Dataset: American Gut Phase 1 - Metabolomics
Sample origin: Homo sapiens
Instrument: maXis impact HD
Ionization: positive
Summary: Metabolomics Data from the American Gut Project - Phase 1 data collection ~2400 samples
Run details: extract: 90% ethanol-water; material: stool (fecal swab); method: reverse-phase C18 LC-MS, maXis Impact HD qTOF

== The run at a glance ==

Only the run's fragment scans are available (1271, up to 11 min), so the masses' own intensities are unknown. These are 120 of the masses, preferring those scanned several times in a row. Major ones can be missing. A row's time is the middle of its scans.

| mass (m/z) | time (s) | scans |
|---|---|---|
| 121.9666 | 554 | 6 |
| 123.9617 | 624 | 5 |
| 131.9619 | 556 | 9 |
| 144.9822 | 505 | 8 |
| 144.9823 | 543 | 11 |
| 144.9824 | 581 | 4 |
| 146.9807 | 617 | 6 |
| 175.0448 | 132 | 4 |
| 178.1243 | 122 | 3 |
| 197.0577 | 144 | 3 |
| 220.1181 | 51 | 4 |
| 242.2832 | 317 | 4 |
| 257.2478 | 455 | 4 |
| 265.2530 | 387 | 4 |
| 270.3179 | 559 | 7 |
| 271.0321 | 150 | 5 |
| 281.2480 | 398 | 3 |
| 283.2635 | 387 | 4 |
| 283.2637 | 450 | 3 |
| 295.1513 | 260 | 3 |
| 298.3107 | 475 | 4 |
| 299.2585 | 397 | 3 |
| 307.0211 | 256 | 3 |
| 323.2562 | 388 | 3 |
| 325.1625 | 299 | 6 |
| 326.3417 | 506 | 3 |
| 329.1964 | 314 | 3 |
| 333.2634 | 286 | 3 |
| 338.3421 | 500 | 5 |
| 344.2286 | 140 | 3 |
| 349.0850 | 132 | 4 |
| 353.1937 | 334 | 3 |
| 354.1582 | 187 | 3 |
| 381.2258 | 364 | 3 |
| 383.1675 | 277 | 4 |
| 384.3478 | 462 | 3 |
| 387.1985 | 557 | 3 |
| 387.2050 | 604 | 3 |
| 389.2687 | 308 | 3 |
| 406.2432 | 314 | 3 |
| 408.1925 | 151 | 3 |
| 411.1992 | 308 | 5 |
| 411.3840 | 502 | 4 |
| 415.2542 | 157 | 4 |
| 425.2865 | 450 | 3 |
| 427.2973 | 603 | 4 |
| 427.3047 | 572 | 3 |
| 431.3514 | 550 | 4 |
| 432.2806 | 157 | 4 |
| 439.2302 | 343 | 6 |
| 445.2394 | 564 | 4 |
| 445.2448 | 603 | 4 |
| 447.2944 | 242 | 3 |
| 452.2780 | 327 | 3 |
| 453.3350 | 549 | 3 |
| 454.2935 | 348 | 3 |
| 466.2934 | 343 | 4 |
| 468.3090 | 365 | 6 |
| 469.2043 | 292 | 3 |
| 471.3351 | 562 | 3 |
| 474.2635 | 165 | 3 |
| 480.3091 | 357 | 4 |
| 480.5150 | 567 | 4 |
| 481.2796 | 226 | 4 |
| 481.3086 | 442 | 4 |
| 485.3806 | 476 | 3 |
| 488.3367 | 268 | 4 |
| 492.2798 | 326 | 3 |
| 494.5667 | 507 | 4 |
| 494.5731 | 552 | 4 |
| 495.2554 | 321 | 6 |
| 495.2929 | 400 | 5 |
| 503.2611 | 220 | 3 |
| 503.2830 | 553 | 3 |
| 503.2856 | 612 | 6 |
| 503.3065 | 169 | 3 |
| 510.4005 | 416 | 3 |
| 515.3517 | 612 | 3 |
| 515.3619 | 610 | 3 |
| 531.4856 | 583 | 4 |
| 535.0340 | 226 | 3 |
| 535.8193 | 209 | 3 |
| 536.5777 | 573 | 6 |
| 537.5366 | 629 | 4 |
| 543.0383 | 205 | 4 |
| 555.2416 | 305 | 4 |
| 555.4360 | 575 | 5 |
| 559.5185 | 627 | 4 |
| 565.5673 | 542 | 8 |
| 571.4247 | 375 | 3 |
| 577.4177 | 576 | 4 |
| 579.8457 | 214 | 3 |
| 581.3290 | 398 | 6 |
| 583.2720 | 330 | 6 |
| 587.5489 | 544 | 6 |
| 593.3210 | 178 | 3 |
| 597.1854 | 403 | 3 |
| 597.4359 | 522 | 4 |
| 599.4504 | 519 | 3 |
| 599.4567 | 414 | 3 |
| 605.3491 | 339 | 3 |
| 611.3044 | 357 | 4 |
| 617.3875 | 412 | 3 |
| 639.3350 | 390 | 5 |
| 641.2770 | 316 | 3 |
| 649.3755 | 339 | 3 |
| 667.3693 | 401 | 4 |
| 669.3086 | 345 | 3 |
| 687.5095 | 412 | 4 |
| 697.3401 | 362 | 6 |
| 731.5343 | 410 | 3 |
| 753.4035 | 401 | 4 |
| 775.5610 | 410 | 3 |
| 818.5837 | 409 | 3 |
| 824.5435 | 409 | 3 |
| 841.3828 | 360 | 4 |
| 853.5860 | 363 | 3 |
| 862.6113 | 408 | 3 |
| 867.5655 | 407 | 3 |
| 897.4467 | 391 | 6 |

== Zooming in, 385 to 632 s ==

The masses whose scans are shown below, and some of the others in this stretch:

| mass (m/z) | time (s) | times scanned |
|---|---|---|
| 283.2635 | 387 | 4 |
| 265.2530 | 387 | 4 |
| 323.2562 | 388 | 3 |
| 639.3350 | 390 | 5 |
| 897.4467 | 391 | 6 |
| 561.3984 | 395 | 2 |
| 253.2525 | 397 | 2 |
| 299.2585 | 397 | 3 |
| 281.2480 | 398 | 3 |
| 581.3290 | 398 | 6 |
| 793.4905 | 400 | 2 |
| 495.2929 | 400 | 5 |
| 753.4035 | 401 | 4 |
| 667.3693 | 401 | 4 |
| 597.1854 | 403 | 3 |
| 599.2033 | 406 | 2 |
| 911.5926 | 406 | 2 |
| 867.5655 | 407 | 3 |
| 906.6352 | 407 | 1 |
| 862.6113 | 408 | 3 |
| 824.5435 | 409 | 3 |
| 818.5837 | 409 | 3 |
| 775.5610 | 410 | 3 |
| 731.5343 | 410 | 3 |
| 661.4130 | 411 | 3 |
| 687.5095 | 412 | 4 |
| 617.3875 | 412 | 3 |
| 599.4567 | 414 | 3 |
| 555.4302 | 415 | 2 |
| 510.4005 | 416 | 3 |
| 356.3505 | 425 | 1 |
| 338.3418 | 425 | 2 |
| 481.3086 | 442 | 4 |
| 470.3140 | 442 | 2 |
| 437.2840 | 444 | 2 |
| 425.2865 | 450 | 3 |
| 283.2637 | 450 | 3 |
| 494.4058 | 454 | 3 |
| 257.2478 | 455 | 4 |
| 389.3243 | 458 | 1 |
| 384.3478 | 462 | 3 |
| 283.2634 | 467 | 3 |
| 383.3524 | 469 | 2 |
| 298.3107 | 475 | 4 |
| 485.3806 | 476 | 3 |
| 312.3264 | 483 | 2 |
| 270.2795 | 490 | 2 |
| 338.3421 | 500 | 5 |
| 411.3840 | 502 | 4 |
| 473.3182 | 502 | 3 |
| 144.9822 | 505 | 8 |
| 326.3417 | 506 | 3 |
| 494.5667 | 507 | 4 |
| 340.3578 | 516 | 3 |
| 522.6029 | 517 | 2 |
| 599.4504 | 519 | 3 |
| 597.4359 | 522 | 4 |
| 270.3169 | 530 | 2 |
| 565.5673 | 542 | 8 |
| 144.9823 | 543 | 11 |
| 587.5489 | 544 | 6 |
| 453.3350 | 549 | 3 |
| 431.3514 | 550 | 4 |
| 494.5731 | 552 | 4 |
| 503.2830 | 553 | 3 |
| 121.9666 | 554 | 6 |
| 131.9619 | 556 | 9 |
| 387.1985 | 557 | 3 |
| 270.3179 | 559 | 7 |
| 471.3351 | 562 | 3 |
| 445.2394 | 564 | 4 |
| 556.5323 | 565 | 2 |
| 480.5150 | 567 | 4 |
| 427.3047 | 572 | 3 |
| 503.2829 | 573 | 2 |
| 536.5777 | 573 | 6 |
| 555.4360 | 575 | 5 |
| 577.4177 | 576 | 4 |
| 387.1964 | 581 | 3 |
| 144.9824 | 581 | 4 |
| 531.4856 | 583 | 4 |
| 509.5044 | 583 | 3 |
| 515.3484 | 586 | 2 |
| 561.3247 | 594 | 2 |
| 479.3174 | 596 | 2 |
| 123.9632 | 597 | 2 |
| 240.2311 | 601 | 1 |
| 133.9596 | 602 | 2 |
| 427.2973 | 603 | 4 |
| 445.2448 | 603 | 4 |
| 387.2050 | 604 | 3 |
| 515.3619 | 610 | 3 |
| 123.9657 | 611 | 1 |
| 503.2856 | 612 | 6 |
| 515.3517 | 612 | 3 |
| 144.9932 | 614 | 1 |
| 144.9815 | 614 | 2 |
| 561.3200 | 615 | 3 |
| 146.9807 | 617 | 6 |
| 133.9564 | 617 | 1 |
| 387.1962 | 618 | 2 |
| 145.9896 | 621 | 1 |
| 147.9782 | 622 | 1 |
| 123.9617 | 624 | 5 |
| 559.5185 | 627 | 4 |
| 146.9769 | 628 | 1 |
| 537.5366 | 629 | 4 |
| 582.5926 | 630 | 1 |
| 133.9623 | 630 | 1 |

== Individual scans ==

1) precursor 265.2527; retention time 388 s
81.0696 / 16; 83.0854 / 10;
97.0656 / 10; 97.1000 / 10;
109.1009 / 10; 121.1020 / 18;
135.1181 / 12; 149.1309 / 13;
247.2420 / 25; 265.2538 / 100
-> Ion formula C18H33O+; adduct and structure open.
Peak assignments: 81.0696 C6H9+ | 83.0854 C6H11+ | 97.0656 C6H9O+ | 97.1000 C7H13+ | 109.1009 C8H13+ | 247.2420 C18H31+ loss of H2O | 265.2538 precursor

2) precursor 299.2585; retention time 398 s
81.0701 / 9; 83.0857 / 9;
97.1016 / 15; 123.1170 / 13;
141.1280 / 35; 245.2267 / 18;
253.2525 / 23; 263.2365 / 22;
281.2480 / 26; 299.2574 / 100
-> Ion formula C18H35O3+; adduct and structure open. Class: Fatty Acyls.
Peak assignments: 81.0701 C6H9+ | 83.0857 C6H11+ | 97.1016 C7H13+ | 123.1170 C9H15+ | 141.1280 C9H17O+ | 245.2267 C18H29+ loss of 3 H2O | 253.2525 C17H33O+ loss of CH2O2 | 263.2365 C18H31O+ loss of 2 H2O | 281.2480 C18H33O2+ loss of H2O | 299.2574 precursor

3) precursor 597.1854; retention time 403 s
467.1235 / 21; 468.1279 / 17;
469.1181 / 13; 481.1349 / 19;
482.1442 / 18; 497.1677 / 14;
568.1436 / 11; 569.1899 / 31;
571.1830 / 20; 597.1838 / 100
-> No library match. Ranked ion formulas (unconfirmed): C33H29N2O9+ 0.14. Precursor loses CO to 569.1899.

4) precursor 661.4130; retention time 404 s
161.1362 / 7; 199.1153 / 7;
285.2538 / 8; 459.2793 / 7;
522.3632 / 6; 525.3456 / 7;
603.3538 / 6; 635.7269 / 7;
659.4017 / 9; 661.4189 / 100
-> Best ion formula, uncertain: C34H61O12+. This scan alone may not settle the call.

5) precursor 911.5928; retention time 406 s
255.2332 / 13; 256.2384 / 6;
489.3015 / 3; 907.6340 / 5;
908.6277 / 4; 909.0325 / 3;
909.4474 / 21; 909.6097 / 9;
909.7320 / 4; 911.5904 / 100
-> Ion formula C44H88NaO17+; adduct and structure open. Another ion of the same compound would help confirm this.

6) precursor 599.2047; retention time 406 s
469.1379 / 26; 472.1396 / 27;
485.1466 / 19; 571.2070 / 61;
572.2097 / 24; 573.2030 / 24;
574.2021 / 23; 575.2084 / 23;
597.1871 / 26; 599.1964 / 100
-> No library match. No confident formula. Precursor loses CO to 571.2070.

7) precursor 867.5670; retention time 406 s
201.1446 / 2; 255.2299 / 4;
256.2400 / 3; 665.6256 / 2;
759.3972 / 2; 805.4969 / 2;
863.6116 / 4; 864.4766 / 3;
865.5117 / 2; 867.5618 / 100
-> Best ion formula, uncertain: C42H84NaO16+. Another ion of the same compound would help confirm this.

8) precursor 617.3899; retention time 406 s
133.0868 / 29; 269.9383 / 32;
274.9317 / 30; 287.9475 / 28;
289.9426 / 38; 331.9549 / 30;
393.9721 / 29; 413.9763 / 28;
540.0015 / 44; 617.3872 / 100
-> Best ion formula, uncertain: C30H58NaO11+. This scan alone may not settle the call. Much of the strong signal is not assigned to this ion.

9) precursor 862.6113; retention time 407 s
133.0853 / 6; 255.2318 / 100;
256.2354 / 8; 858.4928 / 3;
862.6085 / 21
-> Likely CCCCCCCCCCCCCC(=O)OCCOCCOCCOCCOCCOCCOCCOCCOCCOCCOCCOCCOCCOCCO or a close isomer (C42H84O16, [M+NH4]+). Class: Fatty Acyls.
Peak assignments: 133.0853 C6H13O3+ | 255.2318 C16H31O2+ | 862.6085 precursor

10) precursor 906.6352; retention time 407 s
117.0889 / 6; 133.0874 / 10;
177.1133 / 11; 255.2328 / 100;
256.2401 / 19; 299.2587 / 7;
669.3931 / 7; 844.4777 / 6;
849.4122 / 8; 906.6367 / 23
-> Likely CCCCCCCCCCCCCC(=O)OCCOCCOCCOCCOCCOCCOCCOCCOCCOCCOCCOCCOCCOCCOCCO or a close isomer (C44H88O17, [M+NH4]+). Class: Fatty Acyls. This scan alone may not settle the call.
Peak assignments: 255.2328 C16H31O2+ | 299.2587 C18H35O3+ | 906.6367 precursor

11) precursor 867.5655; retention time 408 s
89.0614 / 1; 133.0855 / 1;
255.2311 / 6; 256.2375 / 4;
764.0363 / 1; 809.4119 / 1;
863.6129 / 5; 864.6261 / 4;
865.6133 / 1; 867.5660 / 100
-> Comes out with scan 9, and the two masses fit one molecule, C42H84O16, as [M+NH4]+ there and [M+Na]+ here. The ion is then C42H84NaO16+.

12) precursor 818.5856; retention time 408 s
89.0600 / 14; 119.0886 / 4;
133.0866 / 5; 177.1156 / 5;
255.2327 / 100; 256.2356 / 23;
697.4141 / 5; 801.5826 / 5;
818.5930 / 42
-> Likely CCCCCCCCCCCCCC(=O)OCCOCCOCCOCCOCCOCCOCCOCCOCCOCCOCCOCCOCCO or a close isomer (C40H80O15, [M+NH4]+). Class: Fatty Acyls.
Peak assignments: 89.0600 C4H9O2+ | 133.0866 C6H13O3+ | 255.2327 C16H31O2+

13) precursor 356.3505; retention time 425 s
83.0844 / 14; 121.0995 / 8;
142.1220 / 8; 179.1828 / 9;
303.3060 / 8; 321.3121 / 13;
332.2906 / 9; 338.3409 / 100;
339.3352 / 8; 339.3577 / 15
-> Ion formula C22H46NO2+; adduct and structure open.
Peak assignments: 83.0844 C6H11+ | 142.1220 C8H16NO+ | 338.3409 C22H44NO+ loss of H2O

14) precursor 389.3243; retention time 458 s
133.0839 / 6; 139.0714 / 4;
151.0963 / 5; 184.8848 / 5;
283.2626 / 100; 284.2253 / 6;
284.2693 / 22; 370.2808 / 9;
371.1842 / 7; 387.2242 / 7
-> Ion C22H45O5+, likely [M+H]+ of C22H44O5; structure open. Class: Fatty Acyls.
Peak assignments: 151.0963 C6H15O4+ | 283.2626 C18H35O2+
Candidates for C22H44O5 [M+H]+, with the chance of each: 0.53 2-[2-(2-hydroxyethoxy)ethoxy]ethyl hexadecanoate, CCCCCCCCCCCCCCCC(=O)OCCOCCOCCO | 0.47 something else

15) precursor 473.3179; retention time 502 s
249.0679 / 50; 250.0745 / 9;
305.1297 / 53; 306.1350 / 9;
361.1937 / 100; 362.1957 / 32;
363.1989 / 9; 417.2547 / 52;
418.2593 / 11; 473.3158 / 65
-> Ion C29H46O3P+, likely [M+H]+ of C29H45O3P; structure open. Class: Benzene and substituted derivatives.
Peak assignments: 305.1297 C17H22O3P+ | 361.1937 C21H30O3P+ | 417.2547 C25H38O3P+ loss of C4H8 | 473.3158 precursor
Candidates for C29H45O3P [M+H]+, with the chance of each: 0.25 CC(C)(C)c1ccc(OP(C)(=O)Oc2ccc(C(C)(C)C)cc2C(C)(C)C)c(C(C)(C)C)c1 | 0.14 bis(2,4-ditert-butylphenyl) methyl phosphite, COP(Oc1ccc(C(C)(C)C)cc1C(C)(C)C)Oc1ccc(C(C)(C)C)cc1C(C)(C)C | 0.11 Cc1cc(C(C)(C)C)c(OP(O)Oc2ccc(C(C)(C)C)cc2C(C)(C)C)c(C(C)(C)C)c1 | 0.50 something else

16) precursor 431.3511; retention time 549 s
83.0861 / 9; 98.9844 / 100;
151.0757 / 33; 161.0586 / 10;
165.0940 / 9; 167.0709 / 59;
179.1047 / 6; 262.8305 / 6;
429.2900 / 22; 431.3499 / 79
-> Best ion formula, uncertain: C28H47O3+. This scan alone may not settle the call.

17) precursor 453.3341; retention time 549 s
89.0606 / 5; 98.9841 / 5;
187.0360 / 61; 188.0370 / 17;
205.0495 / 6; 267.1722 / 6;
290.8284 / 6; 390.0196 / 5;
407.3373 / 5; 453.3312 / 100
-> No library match. Ranked ion formulas (unconfirmed): C23H50O6P+ 0.48.

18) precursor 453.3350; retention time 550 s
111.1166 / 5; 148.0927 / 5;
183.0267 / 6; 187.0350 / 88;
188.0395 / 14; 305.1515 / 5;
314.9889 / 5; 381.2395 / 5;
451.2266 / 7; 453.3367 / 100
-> Best ion formula, uncertain: C30H45O3+. This scan alone may not settle the call. Much of the strong signal is not assigned to this ion.

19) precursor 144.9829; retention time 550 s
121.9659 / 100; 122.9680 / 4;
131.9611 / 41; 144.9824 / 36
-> Likely inorganic or metal-containing ion.

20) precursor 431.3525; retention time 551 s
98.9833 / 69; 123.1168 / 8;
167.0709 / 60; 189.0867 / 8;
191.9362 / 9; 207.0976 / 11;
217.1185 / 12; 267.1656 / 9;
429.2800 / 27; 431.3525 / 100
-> Best ion formula, uncertain: C28H47O3+.

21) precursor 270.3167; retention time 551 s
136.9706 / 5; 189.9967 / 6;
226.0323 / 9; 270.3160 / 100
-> Best ion formula, uncertain: C18H40N+. This scan alone may not settle the call.

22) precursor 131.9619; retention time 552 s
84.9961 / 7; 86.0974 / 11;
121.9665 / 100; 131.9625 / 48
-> Likely inorganic or metal-containing ion. This scan alone may not settle the call.

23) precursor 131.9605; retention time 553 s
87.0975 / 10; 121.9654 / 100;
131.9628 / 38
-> Likely inorganic or metal-containing ion. This scan alone may not settle the call.

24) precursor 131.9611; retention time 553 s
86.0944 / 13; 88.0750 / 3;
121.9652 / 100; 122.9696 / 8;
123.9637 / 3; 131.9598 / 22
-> Likely inorganic or metal-containing ion.

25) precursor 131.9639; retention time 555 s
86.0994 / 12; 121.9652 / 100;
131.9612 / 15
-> Likely inorganic or metal-containing ion. This scan alone may not settle the call.

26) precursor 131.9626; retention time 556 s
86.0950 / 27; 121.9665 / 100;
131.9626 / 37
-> Likely inorganic or metal-containing ion. This scan alone may not settle the call.

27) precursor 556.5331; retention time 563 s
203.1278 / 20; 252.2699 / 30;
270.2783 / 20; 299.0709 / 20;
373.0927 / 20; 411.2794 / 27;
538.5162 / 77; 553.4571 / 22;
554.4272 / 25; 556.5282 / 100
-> Ion formula C34H70NO4+; adduct and structure open. This scan alone may not settle the call.

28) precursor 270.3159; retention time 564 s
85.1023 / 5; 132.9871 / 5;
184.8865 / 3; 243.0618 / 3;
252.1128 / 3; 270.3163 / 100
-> Ion formula C18H40N+; adduct and structure open.

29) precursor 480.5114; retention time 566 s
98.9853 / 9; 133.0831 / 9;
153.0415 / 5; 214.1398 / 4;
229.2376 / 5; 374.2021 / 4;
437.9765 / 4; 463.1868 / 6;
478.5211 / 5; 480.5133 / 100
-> Best ion formula, uncertain: C32H66NO+. This scan alone may not settle the call.

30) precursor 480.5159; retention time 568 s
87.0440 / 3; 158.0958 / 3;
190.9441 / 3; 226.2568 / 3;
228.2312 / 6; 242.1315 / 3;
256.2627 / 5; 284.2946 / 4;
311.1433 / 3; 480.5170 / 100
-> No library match. Ranked ion formulas (unconfirmed): C32H66NO+ 0.10. Small ions: 158.0958 C11H12N+, 87.0440 C4H7O2+.

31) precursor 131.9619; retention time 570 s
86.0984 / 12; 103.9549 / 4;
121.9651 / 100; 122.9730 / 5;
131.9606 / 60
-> Likely inorganic or metal-containing ion.

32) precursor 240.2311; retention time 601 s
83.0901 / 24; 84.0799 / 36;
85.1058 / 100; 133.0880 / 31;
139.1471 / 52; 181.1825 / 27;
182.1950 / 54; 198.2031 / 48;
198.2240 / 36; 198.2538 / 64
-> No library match. No confident formula. Small ions: 139.1471 C10H19+, 84.0799 C5H10N+. Possible markers: 84.0799 (lysine or pipecolate immonium).

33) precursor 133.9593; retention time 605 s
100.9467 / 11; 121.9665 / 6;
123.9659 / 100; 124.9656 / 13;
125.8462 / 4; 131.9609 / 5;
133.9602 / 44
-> Likely inorganic or metal-containing ion.

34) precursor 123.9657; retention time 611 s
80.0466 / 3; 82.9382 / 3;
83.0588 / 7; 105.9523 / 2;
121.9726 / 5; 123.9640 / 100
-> Likely inorganic or metal-containing ion. This scan alone may not settle the call.

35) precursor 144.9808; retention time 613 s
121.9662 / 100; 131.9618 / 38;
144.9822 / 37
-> Likely inorganic or metal-containing ion.

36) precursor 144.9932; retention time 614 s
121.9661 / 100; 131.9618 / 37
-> Likely inorganic or metal-containing ion.

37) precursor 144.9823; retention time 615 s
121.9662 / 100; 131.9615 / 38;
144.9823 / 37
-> Likely inorganic or metal-containing ion.

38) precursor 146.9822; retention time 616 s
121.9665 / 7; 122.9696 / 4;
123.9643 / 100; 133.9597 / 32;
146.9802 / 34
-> Likely inorganic or metal-containing ion.

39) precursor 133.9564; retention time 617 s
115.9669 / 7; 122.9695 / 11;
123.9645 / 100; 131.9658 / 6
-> Likely inorganic or metal-containing ion. This scan alone may not settle the call.

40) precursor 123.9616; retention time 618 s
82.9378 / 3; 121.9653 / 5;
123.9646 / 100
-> Likely inorganic or metal-containing ion. This scan alone may not settle the call.

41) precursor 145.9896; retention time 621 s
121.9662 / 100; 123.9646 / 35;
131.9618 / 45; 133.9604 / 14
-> Likely inorganic or metal-containing ion.

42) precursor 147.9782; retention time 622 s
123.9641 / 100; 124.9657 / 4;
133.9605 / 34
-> Likely inorganic or metal-containing ion.

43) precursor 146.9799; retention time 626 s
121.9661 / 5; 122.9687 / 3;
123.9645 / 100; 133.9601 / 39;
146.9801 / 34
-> Likely inorganic or metal-containing ion.

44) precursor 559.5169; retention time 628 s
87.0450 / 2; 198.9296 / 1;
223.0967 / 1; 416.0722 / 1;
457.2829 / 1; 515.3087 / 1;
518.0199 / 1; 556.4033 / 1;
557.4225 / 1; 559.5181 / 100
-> Best ion formula, uncertain: C34H68N2NaO2+. Another ion of the same compound would help confirm this.

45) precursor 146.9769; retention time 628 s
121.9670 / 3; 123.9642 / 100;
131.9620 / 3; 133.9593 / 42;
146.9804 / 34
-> Likely inorganic or metal-containing ion.

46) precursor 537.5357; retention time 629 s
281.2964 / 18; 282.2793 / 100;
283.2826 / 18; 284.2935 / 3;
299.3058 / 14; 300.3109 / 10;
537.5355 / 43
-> Ion C34H69N2O2+, likely [M+H]+ of C34H68N2O2; structure open. This scan alone may not settle the call.
Peak assignments: 282.2793 C18H36NO+ | 299.3058 C18H39N2O+ | 537.5355 precursor
Candidates for C34H68N2O2 [M+H]+, with the chance of each: 0.45 N-[2-(hexadecanoylamino)ethyl]hexadecanamide, CCCCCCCCCCCCCCCC(=O)NCCNC(=O)CCCCCCCCCCCCCCC | 0.55 something else

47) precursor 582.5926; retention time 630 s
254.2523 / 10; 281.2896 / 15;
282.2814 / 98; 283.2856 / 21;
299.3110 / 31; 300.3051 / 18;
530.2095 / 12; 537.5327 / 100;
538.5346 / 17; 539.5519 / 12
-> Best ion formula, uncertain: C36H76N3O2+. This scan alone may not settle the call.

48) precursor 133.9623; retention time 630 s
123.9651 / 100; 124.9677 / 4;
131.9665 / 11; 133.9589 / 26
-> Likely inorganic or metal-containing ion. This scan alone may not settle the call.

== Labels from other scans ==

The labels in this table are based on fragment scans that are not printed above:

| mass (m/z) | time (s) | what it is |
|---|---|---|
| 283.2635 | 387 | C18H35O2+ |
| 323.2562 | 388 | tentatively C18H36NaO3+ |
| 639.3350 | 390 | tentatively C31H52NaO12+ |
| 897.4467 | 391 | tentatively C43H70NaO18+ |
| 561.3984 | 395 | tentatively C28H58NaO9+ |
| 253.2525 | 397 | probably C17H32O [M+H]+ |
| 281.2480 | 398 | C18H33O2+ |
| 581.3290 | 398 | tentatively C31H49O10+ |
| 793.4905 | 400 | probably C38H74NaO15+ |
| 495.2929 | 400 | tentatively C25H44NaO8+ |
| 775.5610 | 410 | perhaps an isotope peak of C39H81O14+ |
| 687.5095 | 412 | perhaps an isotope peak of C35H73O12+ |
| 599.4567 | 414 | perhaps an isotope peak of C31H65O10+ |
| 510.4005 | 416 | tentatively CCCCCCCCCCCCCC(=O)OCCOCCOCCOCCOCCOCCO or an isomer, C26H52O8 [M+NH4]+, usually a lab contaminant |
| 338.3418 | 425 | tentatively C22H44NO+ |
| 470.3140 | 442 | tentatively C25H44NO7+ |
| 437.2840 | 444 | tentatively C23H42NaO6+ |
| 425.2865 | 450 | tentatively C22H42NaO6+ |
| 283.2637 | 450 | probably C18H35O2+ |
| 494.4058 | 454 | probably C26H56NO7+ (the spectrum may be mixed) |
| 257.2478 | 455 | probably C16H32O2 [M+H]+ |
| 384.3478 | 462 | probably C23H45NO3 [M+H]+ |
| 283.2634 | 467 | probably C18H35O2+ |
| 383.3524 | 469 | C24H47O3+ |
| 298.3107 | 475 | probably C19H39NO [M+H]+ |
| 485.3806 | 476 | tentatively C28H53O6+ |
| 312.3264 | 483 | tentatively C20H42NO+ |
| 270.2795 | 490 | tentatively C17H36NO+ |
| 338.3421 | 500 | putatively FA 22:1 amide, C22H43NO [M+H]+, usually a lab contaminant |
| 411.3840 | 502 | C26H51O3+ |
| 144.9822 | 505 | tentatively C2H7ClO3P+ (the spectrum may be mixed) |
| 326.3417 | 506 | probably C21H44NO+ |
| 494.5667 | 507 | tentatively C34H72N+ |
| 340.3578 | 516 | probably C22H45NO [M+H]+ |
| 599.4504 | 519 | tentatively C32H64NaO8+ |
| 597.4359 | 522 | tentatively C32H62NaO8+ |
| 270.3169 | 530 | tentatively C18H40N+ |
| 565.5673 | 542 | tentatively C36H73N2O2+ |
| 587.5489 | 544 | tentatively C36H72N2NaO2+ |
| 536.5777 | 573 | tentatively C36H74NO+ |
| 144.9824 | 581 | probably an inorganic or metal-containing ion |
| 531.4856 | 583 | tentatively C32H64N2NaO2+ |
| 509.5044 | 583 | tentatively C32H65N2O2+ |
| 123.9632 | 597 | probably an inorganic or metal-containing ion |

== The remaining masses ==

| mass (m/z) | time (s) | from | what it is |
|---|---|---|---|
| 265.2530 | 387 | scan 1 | C18H33O+ |
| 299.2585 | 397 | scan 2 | C18H35O3+ |
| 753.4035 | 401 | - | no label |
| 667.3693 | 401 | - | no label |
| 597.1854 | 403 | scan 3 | no label |
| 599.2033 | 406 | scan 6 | no label |
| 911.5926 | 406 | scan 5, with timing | probably [M+Na]+ of the molecule that gives 906.6352 (C44H88O17), usually a lab contaminant |
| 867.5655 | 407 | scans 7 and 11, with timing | probably [M+Na]+ of the molecule that gives 862.6113 (C42H84O16), usually a lab contaminant |
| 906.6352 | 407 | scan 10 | likely CCCCCCCCCCCCCC(=O)OCCOCCOCCOCCOCCOCCOCCOCCOCCOCCOCCOCCOCCOCCOCCO or an isomer, C44H88O17 [M+NH4]+, usually a lab contaminant |
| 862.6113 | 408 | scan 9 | likely CCCCCCCCCCCCCC(=O)OCCOCCOCCOCCOCCOCCOCCOCCOCCOCCOCCOCCOCCOCCO or an isomer, C42H84O16 [M+NH4]+, usually a lab contaminant |
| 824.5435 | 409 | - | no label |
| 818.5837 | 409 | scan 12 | likely CCCCCCCCCCCCCC(=O)OCCOCCOCCOCCOCCOCCOCCOCCOCCOCCOCCOCCOCCO or an isomer, C40H80O15 [M+NH4]+, usually a lab contaminant |
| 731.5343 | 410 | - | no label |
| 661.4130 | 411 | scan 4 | tentatively C34H61O12+ |
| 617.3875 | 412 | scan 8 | tentatively C30H58NaO11+ (the spectrum may be mixed) |
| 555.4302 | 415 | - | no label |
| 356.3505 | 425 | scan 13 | C22H46NO2+ |
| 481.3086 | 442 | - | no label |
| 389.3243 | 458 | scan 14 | probably C22H44O5 [M+H]+ |
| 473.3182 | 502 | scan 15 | probably C29H45O3P [M+H]+ |
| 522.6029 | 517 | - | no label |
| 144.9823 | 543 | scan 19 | probably an inorganic or metal-containing ion |
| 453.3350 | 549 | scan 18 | tentatively C30H45O3+ (the spectrum may be mixed) |
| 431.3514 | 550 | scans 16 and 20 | tentatively C28H47O3+ |
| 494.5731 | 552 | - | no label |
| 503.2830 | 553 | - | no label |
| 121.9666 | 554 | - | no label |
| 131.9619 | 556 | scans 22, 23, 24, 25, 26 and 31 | probably an inorganic or metal-containing ion |
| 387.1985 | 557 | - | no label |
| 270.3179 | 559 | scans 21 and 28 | tentatively C18H40N+ |
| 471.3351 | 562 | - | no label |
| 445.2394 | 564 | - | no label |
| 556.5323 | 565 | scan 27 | probably C34H70NO4+ |
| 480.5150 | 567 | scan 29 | tentatively C32H66NO+ |
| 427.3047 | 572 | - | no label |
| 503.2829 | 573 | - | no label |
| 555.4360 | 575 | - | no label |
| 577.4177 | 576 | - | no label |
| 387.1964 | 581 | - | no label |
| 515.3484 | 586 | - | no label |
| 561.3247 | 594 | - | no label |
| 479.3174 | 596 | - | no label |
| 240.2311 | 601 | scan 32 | no label |
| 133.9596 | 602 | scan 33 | probably an inorganic or metal-containing ion |
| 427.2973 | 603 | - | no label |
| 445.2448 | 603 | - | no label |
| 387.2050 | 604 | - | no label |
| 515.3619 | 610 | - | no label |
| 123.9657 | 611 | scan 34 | probably an inorganic or metal-containing ion |
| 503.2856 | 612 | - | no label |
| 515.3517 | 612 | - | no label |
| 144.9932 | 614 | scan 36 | probably an inorganic or metal-containing ion |
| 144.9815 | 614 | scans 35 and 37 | probably an inorganic or metal-containing ion |
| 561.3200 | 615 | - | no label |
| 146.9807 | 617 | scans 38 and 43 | probably an inorganic or metal-containing ion |
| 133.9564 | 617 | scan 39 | probably an inorganic or metal-containing ion |
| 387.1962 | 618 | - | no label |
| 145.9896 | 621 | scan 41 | probably an inorganic or metal-containing ion |
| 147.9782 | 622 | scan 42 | probably an inorganic or metal-containing ion |
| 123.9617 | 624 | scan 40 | probably an inorganic or metal-containing ion |
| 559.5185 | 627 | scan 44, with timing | probably [M+Na]+ of the molecule that gives 537.5366 (C34H68N2O2) |
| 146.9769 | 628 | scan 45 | probably an inorganic or metal-containing ion |
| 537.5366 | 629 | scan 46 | probably C34H68N2O2 [M+H]+ |
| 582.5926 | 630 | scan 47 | tentatively C36H76N3O2+ |
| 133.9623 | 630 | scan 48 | probably an inorganic or metal-containing ion |

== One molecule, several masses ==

- At 407 s, 2 masses probably come from one molecule, likely CCCCCCCCCCCCCC(=O)OCCOCCOCCOCCOCCOCCOCCOCCOCCOCCOCCOCCOCCOCCOCCO or an isomer (C44H88O17), usually a lab contaminant: 906.6352 [M+NH4]+ and 911.5926 [M+Na]+.
- At 408 s, 2 masses probably come from one molecule, likely CCCCCCCCCCCCCC(=O)OCCOCCOCCOCCOCCOCCOCCOCCOCCOCCOCCOCCOCCOCCO or an isomer (C42H84O16), usually a lab contaminant: 862.6113 [M+NH4]+ and 867.5655 [M+Na]+.
- At 629 s, 2 masses probably come from one molecule, C34H68N2O2: 537.5366 [M+H]+ and 559.5185 [M+Na]+.